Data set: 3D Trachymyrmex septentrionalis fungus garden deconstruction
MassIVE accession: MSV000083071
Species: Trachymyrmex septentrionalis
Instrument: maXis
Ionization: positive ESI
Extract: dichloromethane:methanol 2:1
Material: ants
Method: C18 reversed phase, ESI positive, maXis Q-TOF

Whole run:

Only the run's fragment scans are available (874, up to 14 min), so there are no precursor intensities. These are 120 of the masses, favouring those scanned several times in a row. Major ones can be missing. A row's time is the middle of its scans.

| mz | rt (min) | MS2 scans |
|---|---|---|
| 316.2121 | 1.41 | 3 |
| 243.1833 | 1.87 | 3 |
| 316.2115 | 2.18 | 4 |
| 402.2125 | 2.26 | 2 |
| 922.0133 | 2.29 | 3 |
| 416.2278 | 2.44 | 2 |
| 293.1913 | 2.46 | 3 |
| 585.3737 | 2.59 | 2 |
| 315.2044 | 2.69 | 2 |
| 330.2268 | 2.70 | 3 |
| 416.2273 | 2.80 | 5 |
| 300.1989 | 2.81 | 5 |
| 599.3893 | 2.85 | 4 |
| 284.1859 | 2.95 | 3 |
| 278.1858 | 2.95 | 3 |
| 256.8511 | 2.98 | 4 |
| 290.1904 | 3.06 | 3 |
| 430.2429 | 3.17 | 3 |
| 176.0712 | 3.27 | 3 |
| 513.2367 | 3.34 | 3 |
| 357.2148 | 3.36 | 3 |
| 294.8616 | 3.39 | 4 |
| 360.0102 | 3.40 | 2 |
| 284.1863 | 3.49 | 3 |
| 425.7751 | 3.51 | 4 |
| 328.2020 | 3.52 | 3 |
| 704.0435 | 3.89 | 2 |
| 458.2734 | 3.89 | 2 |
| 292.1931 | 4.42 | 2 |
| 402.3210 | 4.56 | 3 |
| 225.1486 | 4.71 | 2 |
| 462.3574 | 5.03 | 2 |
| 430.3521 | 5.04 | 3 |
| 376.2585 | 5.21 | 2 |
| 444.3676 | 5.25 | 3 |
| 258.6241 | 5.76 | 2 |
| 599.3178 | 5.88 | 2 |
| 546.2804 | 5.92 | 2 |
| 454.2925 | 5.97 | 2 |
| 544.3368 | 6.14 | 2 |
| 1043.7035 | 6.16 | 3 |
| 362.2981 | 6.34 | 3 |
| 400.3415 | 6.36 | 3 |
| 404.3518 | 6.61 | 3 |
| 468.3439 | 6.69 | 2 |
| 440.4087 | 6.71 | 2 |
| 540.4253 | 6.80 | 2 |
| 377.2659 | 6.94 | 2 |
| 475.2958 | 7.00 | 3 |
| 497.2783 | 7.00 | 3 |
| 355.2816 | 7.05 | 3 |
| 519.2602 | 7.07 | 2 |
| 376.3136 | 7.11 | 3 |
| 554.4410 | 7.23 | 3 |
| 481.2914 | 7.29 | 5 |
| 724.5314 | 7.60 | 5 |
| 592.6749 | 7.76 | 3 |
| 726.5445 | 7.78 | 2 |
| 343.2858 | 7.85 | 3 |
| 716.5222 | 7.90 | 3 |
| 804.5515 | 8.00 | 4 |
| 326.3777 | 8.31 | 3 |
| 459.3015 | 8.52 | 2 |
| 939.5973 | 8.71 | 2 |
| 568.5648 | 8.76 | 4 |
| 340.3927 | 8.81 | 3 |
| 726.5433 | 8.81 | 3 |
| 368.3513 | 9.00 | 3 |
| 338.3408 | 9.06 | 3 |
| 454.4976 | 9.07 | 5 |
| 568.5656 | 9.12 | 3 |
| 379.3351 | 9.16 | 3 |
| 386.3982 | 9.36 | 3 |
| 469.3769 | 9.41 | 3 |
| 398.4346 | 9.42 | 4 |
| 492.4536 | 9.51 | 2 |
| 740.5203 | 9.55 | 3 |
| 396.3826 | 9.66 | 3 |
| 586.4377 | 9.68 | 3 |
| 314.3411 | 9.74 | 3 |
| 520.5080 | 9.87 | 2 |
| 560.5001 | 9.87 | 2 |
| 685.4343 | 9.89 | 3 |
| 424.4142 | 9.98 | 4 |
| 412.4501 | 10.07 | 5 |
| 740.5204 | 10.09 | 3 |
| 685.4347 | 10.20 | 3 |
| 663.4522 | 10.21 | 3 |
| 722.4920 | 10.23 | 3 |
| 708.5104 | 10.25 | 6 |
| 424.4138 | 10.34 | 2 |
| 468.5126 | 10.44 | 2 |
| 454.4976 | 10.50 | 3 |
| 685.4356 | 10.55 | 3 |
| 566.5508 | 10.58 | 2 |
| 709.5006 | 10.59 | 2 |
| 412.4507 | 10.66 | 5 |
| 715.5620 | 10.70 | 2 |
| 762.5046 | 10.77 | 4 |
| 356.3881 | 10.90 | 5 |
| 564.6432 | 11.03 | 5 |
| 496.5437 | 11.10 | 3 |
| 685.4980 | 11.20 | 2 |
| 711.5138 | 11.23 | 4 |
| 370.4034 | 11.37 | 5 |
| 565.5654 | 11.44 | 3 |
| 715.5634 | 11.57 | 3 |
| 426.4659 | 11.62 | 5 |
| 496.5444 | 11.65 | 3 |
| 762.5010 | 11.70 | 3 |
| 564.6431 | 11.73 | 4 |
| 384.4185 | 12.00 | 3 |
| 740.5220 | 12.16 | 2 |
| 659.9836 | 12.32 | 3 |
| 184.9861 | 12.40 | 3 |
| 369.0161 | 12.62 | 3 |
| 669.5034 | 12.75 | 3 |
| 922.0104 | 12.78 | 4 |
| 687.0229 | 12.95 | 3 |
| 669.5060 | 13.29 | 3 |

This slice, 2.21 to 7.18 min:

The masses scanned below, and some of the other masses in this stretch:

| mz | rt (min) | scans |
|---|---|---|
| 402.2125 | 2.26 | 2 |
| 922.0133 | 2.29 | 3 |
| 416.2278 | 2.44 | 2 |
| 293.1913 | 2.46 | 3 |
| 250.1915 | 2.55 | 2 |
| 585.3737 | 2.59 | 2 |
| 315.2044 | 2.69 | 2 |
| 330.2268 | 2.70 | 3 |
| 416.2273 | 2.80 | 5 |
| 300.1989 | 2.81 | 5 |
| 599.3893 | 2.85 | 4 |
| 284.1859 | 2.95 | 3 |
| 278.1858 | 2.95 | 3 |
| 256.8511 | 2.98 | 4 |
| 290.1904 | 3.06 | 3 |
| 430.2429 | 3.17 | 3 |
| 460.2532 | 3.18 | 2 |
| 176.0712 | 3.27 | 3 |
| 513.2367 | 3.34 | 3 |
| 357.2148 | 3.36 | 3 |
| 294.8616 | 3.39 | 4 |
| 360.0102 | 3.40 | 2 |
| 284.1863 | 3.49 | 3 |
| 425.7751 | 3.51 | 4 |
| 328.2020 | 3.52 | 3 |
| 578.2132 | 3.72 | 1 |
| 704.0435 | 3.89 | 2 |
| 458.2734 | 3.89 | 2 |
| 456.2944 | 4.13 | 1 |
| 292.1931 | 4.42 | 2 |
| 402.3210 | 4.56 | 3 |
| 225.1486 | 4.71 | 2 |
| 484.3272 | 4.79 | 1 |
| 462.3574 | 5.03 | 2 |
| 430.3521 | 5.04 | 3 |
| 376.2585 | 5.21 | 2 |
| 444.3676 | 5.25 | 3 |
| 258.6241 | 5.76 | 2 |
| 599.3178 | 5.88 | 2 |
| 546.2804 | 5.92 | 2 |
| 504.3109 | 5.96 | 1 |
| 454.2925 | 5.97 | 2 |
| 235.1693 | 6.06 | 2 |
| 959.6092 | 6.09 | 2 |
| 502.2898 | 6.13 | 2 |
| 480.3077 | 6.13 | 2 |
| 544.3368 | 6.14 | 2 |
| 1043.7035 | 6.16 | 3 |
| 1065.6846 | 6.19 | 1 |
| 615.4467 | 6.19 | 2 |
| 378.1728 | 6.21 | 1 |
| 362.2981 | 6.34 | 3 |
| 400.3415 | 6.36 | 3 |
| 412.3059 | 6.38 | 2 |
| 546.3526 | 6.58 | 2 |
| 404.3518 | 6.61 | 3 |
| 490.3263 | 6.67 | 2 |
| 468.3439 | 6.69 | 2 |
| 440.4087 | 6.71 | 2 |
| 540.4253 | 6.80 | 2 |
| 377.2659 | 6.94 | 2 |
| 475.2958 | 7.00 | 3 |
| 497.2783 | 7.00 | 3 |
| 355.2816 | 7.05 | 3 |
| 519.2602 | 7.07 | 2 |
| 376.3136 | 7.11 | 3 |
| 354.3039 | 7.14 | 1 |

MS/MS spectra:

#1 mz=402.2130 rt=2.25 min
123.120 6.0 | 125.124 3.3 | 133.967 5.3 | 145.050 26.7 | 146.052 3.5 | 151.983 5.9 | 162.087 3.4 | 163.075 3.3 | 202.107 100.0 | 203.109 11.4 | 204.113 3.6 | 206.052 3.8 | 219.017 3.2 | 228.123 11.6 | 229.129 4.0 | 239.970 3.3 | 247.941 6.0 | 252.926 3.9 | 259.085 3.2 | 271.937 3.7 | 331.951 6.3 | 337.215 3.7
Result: Composition C19H32NO8+; not identified further. A better scan would help confirm this.

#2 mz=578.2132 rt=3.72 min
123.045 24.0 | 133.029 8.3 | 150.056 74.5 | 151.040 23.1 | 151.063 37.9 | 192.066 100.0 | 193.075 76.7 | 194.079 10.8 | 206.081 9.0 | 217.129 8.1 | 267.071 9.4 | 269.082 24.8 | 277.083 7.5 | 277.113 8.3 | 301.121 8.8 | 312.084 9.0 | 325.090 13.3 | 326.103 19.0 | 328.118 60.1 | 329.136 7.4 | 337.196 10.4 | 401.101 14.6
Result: Tentatively CC(=O)NCCc1ccc2c(c1)OC(c1ccc3c(c1)OC(NC(C)=O)C(c1ccc(O)c(O)c1)O3)C(NC(C)=O)O2 or a related isomer (C30H31N3O9, [M+H]+). (p = 0.51).
Assigned peaks: 123.045: C7H7O2+; 133.029: C8H5O2+; 150.056: C8H8NO2+; 151.040: C8H7O3+; 151.063: C8H9NO2+•; 192.066: C10H10NO3+; 206.081: C11H12NO3+; 269.082: C16H13O4+; 277.083: C13H13N2O5+; 301.121: C16H17N2O4+; 312.084: C12H14N3O7+; 325.090: C13H15N3O7+•; 326.103: C18H16NO5+; 328.118: C18H18NO5+; 329.136: C14H21N2O7+; 401.101: C19H17N2O8+
Ranked candidates for C30H31N3O9 [M+H]+: CC(=O)NCCc1ccc2c(c1)OC(NC(C)=O)C(c1ccc3c(c1)OC(NC(C)=O)C(c1ccc(O)c(O)c1)O3)O2: 0.11; CC(=O)NCCc1ccc2c(c1)OC(c1ccc3c(c1)OC(NC(C)=O)C(c1ccc(O)c(O)c1)O3)C(NC(C)=O)O2: 0.11; CC(=O)NCCc1ccc2c(c1)OC(c1ccc3c(c1)OC(c1ccc(O)c(O)c1)C(NC(C)=O)O3)C(NC(C)=O)O2: 0.11; CC(=O)NCCc1ccc2c(c1)OC(NC(C)=O)C(c1ccc3c(c1)OC(c1ccc(O)c(O)c1)C(NC(C)=O)O3)O2: 0.10; none of these: 0.57

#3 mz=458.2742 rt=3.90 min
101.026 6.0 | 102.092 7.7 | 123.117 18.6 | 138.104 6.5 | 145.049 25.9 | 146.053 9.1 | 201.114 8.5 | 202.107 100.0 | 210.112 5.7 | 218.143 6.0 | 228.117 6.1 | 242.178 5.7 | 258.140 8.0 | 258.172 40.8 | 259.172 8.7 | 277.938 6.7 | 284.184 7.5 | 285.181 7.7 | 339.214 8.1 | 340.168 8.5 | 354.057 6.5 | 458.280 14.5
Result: Low-mass fragments fit 123.117 C9H15+, 102.092 C5H12NO+.

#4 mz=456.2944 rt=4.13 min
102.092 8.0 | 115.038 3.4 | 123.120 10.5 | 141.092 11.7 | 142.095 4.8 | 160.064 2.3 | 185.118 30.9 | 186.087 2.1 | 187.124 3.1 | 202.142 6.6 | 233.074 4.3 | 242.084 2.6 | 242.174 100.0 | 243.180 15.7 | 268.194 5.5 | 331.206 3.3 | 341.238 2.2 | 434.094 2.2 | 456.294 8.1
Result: Low-mass fragments fit 141.092 C8H13O2+, 102.092 C5H12NO+.

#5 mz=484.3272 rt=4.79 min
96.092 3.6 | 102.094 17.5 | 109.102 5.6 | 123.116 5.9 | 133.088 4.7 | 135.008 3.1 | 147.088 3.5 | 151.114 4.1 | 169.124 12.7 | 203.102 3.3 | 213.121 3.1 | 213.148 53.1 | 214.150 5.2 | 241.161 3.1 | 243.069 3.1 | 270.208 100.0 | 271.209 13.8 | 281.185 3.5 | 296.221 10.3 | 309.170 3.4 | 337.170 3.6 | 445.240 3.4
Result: Low-mass fragments fit 169.124 C10H17O2+, 123.116 C9H15+, 109.102 C8H13+.

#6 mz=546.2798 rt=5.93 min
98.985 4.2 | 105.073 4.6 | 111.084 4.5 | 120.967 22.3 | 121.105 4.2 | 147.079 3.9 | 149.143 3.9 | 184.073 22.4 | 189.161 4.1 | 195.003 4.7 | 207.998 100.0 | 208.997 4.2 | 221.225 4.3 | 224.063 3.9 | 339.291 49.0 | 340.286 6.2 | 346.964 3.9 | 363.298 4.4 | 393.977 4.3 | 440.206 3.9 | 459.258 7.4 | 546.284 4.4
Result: Ion C24H46NNaO9P+, likely [M+Na]+ of C24H46NO9P; structure open. (p = 0.91). Likely class: Glycerophospholipids.
Assigned peaks: 195.003: C3H9NaO6P+; 339.291: C21H39O3+; 340.286: C20H38NO3+; 546.284: C24H46NNaO9P+ precursor

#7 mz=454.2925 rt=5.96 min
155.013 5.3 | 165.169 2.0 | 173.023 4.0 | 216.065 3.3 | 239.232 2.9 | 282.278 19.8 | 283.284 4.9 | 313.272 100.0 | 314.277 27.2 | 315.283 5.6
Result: Composition C21H45NO7P+; not identified further. A better scan would help confirm this.

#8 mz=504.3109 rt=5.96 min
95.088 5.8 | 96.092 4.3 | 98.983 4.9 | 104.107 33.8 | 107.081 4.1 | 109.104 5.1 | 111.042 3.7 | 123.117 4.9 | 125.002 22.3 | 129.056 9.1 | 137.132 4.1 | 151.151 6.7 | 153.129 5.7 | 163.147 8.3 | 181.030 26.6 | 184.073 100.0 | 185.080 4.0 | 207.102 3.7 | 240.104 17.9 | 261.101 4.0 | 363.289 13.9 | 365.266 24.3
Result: Ion formula probably C25H47NO7P+. A better scan would help confirm this. (p = 0.69).
Assigned peaks: 104.107: C5H14NO+; 123.117: C9H15+; 129.056: C6H9O3+; 184.073: C5H15NO4P+; 240.104: C15H14NO2+; 363.289: C23H39O3+

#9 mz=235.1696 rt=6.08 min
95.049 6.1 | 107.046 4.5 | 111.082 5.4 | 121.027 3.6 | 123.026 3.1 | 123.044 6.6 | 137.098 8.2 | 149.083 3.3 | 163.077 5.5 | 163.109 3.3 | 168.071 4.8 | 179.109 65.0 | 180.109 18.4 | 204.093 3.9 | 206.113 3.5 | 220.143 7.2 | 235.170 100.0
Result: Composition C15H23O2+; not identified further. A better scan would help confirm this.

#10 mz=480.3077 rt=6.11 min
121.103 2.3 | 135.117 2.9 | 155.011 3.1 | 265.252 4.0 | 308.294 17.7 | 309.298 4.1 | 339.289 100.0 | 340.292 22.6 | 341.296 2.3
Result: Fragments are those of a lysophosphatidylethanolamine. Mass fits LPE 18:1, C23H46NO7P, as [M+H]+. The chain is known only by its carbons and double bonds.
Assigned peaks: 339.289: C21H39O3+

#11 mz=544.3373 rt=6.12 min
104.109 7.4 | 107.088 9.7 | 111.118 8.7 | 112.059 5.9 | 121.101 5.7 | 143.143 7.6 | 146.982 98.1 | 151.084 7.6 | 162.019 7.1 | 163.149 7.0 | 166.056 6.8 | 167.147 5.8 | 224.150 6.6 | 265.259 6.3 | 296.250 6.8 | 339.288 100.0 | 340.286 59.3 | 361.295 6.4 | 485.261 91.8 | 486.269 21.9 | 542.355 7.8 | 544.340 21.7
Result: Ion C26H52NNaO7P+, likely [M+Na]+ of C26H52NO7P; structure open. (p = 0.92). Likely class: Glycerophospholipids.
Assigned peaks: 111.118: C8H15+; 143.143: C9H19O+; 146.982: C2H5NaO4P+; 163.149: C12H19+; 339.288: C19H40NaO3+; 340.286: C20H38NO3+; 544.340: C26H52NNaO7P+ precursor

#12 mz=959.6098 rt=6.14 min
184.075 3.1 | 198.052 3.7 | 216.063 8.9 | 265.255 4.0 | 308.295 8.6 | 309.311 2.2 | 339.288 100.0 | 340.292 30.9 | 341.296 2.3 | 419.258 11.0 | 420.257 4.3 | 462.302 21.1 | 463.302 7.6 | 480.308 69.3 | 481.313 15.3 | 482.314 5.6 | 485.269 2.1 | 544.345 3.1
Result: Appears at about the same time as scan 10, and together they fit one molecule, C23H46NO7P, as [M+H]+ there and [2M+H]+ here. The ion is then C46H93N2O14P2+.

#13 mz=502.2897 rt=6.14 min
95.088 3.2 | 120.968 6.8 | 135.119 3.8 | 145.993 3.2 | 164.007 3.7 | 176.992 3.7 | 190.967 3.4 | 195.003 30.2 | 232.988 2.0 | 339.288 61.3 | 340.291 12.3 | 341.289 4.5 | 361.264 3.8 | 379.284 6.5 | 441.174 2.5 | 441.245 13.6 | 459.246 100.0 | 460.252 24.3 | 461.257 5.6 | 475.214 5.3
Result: Elutes with scan 10, and together they fit one molecule, C23H46NO7P, as [M+H]+ there and [M+Na]+ here. That would make the ion C23H46NNaO7P+.

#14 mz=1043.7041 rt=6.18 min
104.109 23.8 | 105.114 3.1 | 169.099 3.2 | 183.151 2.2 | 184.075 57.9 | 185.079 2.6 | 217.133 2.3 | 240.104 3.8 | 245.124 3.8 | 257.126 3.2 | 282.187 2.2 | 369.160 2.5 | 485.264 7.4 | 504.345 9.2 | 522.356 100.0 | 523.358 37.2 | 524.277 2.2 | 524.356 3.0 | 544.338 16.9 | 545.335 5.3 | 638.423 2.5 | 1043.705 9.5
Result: Appears at about the same time as scan 11, and together they fit one molecule, C26H52NO7P, as [M+Na]+ there and [2M+H]+ here. That would make the ion C52H105N2O14P2+.

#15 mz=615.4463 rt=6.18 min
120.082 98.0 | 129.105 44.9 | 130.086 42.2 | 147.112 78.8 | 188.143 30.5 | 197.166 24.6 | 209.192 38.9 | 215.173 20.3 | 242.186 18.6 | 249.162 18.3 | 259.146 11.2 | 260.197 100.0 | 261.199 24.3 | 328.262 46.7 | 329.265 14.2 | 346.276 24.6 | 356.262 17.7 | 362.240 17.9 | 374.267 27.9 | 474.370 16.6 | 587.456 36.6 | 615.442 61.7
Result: Neutral losses: CO to 587.456. Low-mass fragments fit 120.082 C8H10N+.

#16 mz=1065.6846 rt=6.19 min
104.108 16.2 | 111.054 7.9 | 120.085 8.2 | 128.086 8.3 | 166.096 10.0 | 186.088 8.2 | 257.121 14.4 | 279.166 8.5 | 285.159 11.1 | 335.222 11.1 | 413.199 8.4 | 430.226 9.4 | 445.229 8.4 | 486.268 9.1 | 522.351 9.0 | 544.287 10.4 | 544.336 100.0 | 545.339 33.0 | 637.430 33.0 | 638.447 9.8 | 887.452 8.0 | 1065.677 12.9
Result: Elutes with scan 11, and the two masses fit one molecule, C26H52NO7P, as [M+Na]+ there and [2M+Na]+ here. That would make the ion C52H104N2NaO14P2+.

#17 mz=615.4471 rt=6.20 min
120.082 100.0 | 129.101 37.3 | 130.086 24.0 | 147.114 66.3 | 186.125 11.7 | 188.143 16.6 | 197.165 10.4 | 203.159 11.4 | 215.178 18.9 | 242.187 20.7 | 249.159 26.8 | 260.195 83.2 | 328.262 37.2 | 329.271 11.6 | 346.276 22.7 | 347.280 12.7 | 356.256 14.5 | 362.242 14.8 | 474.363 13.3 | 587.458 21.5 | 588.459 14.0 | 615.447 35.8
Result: Ion formula probably C35H59N4O5+. (p = 0.69).
Assigned peaks: 147.114: C6H15N2O2+; 186.125: C8H16N3O2+; 188.143: C13H18N+; 197.165: C11H21N2O+; 242.187: C12H24N3O2+; 249.159: C14H21N2O2+; 346.276: C22H36NO2+; 356.256: C18H34N3O4+; 474.363: C32H46N2O+•; 587.458: C34H59N4O4+ (loss of CO); 615.447: C35H59N4O5+ precursor

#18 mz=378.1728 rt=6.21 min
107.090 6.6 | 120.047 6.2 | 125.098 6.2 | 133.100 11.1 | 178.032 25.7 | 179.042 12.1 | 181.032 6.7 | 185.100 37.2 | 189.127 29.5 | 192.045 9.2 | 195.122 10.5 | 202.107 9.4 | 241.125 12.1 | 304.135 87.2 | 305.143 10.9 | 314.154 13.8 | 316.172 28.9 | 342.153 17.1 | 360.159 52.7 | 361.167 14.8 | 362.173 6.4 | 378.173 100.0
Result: Neutral losses: 2 H2O to 342.153.

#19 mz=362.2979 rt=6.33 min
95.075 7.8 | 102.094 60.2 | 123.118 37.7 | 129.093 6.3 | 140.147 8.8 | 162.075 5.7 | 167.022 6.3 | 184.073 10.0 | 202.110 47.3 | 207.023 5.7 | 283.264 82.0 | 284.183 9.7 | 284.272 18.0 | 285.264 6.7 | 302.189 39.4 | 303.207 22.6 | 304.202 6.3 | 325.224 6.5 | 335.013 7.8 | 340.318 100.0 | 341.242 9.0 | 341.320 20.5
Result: Low-mass fragments fit 123.118 C9H15+.

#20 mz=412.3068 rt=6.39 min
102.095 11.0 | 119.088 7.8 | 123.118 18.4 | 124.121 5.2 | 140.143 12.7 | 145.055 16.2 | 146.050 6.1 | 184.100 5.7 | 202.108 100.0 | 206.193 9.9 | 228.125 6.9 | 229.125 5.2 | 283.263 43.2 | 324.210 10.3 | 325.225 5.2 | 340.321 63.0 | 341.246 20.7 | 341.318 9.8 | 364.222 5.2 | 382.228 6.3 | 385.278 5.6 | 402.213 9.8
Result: Tentative formulas, best first: C23H42NO5+, score 0.25.

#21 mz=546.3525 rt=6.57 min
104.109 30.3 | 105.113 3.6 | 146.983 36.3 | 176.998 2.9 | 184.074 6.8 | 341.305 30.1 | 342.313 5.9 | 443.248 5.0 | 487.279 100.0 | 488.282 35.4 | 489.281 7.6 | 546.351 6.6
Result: Tentatively the lipid LPC 18:0 (C26H54NO7P, [M+Na]+). (p = 0.54).
Assigned peaks: 146.983: C2H5NaO4P+; 341.305: C21H41O3+; 487.279: C23H45NaO7P+ (loss of C3H9N); 546.351: C26H54NNaO7P+ precursor

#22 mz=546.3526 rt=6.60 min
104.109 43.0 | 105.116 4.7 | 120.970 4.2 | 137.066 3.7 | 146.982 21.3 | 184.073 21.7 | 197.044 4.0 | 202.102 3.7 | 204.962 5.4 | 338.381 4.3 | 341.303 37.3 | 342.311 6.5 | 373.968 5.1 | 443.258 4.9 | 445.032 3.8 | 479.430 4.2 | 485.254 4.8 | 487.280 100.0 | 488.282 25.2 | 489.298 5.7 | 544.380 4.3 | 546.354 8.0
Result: Composition C26H54NNaO7P+; not identified further. Another ion of the same compound would help confirm this.

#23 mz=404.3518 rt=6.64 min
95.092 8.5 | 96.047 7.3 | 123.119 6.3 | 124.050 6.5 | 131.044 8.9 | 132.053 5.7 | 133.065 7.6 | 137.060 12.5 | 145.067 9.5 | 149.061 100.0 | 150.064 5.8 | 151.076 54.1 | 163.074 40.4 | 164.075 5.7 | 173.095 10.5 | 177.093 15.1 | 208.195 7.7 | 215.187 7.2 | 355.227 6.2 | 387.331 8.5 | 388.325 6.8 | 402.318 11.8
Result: Composition C26H46NO2+; not identified further. A better scan would help confirm this. (p = 0.94).
Assigned peaks: 133.065: C9H9O+; 137.060: C8H9O2+; 149.061: C9H9O2+; 151.076: C9H11O2+

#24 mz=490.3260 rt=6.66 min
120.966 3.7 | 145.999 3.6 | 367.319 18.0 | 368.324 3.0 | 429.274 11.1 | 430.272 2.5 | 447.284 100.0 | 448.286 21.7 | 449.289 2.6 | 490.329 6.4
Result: Probably LPE O-18:0, C23H50NO6P, as [M+Na]+. (p = 0.82).
Assigned peaks: 367.319: C21H44NaO3+; 429.274: C21H43NaO5P+ (loss of C2H7NO); 447.284: C21H45NaO6P+ (loss of C2H5N); 490.329: C23H50NNaO6P+ precursor

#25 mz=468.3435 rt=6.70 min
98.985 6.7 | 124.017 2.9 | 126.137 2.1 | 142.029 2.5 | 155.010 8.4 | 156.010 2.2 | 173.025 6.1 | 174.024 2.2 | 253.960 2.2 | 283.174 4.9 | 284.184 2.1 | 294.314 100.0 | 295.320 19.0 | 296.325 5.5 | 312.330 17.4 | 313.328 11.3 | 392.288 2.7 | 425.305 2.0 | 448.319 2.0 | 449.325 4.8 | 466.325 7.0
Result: Appears at about the same time as scan 24, and the two masses fit one molecule, C23H50NO6P, as [M+Na]+ there and [M+H]+ here. The ion is then C23H51NO6P+.

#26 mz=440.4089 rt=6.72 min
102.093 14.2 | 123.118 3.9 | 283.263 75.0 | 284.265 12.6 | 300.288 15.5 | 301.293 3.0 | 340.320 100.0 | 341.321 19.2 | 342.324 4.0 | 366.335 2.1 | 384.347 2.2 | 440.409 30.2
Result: Composition C27H54NO3+; not identified further. A better scan would help confirm this.

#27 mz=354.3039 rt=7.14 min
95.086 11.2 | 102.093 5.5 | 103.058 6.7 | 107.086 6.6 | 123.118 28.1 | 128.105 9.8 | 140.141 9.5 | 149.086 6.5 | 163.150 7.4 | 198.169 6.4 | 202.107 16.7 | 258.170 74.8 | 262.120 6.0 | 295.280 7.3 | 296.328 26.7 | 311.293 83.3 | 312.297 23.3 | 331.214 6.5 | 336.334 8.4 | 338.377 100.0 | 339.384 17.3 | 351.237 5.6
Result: Low-mass fragments fit 123.118 C9H15+, 107.086 C8H11+, 95.086 C7H11+.

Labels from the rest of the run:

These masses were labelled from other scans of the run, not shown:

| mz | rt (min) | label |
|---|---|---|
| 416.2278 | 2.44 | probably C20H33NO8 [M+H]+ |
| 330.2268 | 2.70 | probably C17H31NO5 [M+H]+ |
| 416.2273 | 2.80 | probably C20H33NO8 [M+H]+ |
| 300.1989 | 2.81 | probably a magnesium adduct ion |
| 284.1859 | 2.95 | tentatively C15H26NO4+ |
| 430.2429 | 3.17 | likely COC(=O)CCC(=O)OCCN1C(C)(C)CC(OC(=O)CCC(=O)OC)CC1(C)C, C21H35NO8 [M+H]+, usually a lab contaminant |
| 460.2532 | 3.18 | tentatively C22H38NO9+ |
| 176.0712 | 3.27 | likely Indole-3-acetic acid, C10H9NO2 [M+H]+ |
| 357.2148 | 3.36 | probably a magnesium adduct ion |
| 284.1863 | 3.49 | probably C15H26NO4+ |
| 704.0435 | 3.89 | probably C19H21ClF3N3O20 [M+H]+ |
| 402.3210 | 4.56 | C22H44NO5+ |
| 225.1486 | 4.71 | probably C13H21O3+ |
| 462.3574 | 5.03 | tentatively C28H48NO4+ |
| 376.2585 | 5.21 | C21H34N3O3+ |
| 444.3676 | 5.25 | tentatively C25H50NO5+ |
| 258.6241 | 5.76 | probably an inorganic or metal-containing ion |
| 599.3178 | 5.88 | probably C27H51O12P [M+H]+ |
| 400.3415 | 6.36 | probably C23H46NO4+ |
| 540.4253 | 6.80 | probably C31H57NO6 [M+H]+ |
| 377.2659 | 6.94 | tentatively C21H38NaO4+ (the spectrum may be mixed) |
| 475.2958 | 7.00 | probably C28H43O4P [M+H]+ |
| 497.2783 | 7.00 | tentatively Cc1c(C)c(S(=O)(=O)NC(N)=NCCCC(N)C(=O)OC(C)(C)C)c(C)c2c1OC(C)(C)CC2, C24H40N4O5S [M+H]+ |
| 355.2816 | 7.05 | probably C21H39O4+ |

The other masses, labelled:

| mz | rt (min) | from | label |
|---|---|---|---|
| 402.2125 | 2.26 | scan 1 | probably C19H32NO8+ |
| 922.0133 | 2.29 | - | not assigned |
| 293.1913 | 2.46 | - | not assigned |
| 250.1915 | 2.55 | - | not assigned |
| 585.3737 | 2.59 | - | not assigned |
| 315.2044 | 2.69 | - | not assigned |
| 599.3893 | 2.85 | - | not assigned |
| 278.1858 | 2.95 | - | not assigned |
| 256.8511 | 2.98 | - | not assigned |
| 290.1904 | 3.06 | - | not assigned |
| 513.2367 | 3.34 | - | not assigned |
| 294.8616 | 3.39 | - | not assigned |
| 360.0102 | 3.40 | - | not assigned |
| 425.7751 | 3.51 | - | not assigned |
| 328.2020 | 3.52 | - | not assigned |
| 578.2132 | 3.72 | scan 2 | tentatively CC(=O)NCCc1ccc2c(c1)OC(c1ccc3c(c1)OC(NC(C)=O)C(c1ccc(O)c(O)c1)O3)C(NC(C)=O)O2 or an isomer, C30H31N3O9 [M+H]+ |
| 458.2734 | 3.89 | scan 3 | not assigned |
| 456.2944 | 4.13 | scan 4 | not assigned |
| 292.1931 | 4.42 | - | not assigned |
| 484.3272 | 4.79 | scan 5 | not assigned |
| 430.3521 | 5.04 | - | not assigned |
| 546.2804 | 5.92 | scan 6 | probably C24H46NO9P [M+Na]+ |
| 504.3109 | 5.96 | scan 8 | tentatively C25H47NO7P+ |
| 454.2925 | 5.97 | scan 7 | probably C21H45NO7P+ |
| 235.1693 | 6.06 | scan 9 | probably C15H23O2+ |
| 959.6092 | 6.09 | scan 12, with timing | probably [2M+H]+ of the molecule that gives 480.3077 (LPE 18:1) |
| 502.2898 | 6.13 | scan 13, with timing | probably [M+Na]+ of the molecule that gives 480.3077 (LPE 18:1) |
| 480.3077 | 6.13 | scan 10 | LPE 18:1, C23H46NO7P [M+H]+ |
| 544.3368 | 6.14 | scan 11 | probably C26H52NO7P [M+Na]+ |
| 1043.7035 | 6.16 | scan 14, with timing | probably [2M+H]+ of the molecule that gives 544.3368 (C26H52NO7P) |
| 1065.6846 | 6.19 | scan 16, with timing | probably [2M+Na]+ of the molecule that gives 544.3368 (C26H52NO7P) |
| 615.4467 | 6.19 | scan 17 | tentatively C35H59N4O5+ |
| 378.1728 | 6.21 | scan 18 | not assigned |
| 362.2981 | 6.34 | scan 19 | not assigned |
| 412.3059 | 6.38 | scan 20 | not assigned |
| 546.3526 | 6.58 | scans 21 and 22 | tentatively LPC 18:0, C26H54NO7P [M+Na]+ |
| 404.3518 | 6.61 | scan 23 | probably C26H46NO2+ |
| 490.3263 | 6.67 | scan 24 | likely LPE O-18:0, C23H50NO6P [M+Na]+ |
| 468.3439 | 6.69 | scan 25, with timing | probably [M+H]+ of the molecule that gives 490.3263 (likely LPE O-18:0) |
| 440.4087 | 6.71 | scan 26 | probably C27H54NO3+ |
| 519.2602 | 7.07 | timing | probably [M+Na]+ of the molecule that gives 497.2783 (C24H40N4O5S) |
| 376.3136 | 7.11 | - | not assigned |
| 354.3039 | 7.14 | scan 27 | not assigned |

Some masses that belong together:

- At 6.13 min, 3 masses probably come from one molecule, LPE 18:1 (C23H46NO7P): 480.3077 [M+H]+, 502.2898 [M+Na]+ and 959.6092 [2M+H]+.
- At 6.14 min, 3 masses probably come from one molecule, C26H52NO7P: 544.3368 [M+Na]+, 1043.7035 [2M+H]+ and 1065.6846 [2M+Na]+.
- At 6.67 min, 2 masses probably come from one molecule, likely LPE O-18:0 (C23H50NO6P): 490.3263 [M+Na]+ and 468.3439 [M+H]+.
- At 7.00 min, 2 masses probably come from one molecule, tentatively Cc1c(C)c(S(=O)(=O)NC(N)=NCCCC(N)C(=O)OC(C)(C)C)c(C)c2c1OC(C)(C)CC2 (C24H40N4O5S): 497.2783 [M+H]+ and 519.2602 [M+Na]+.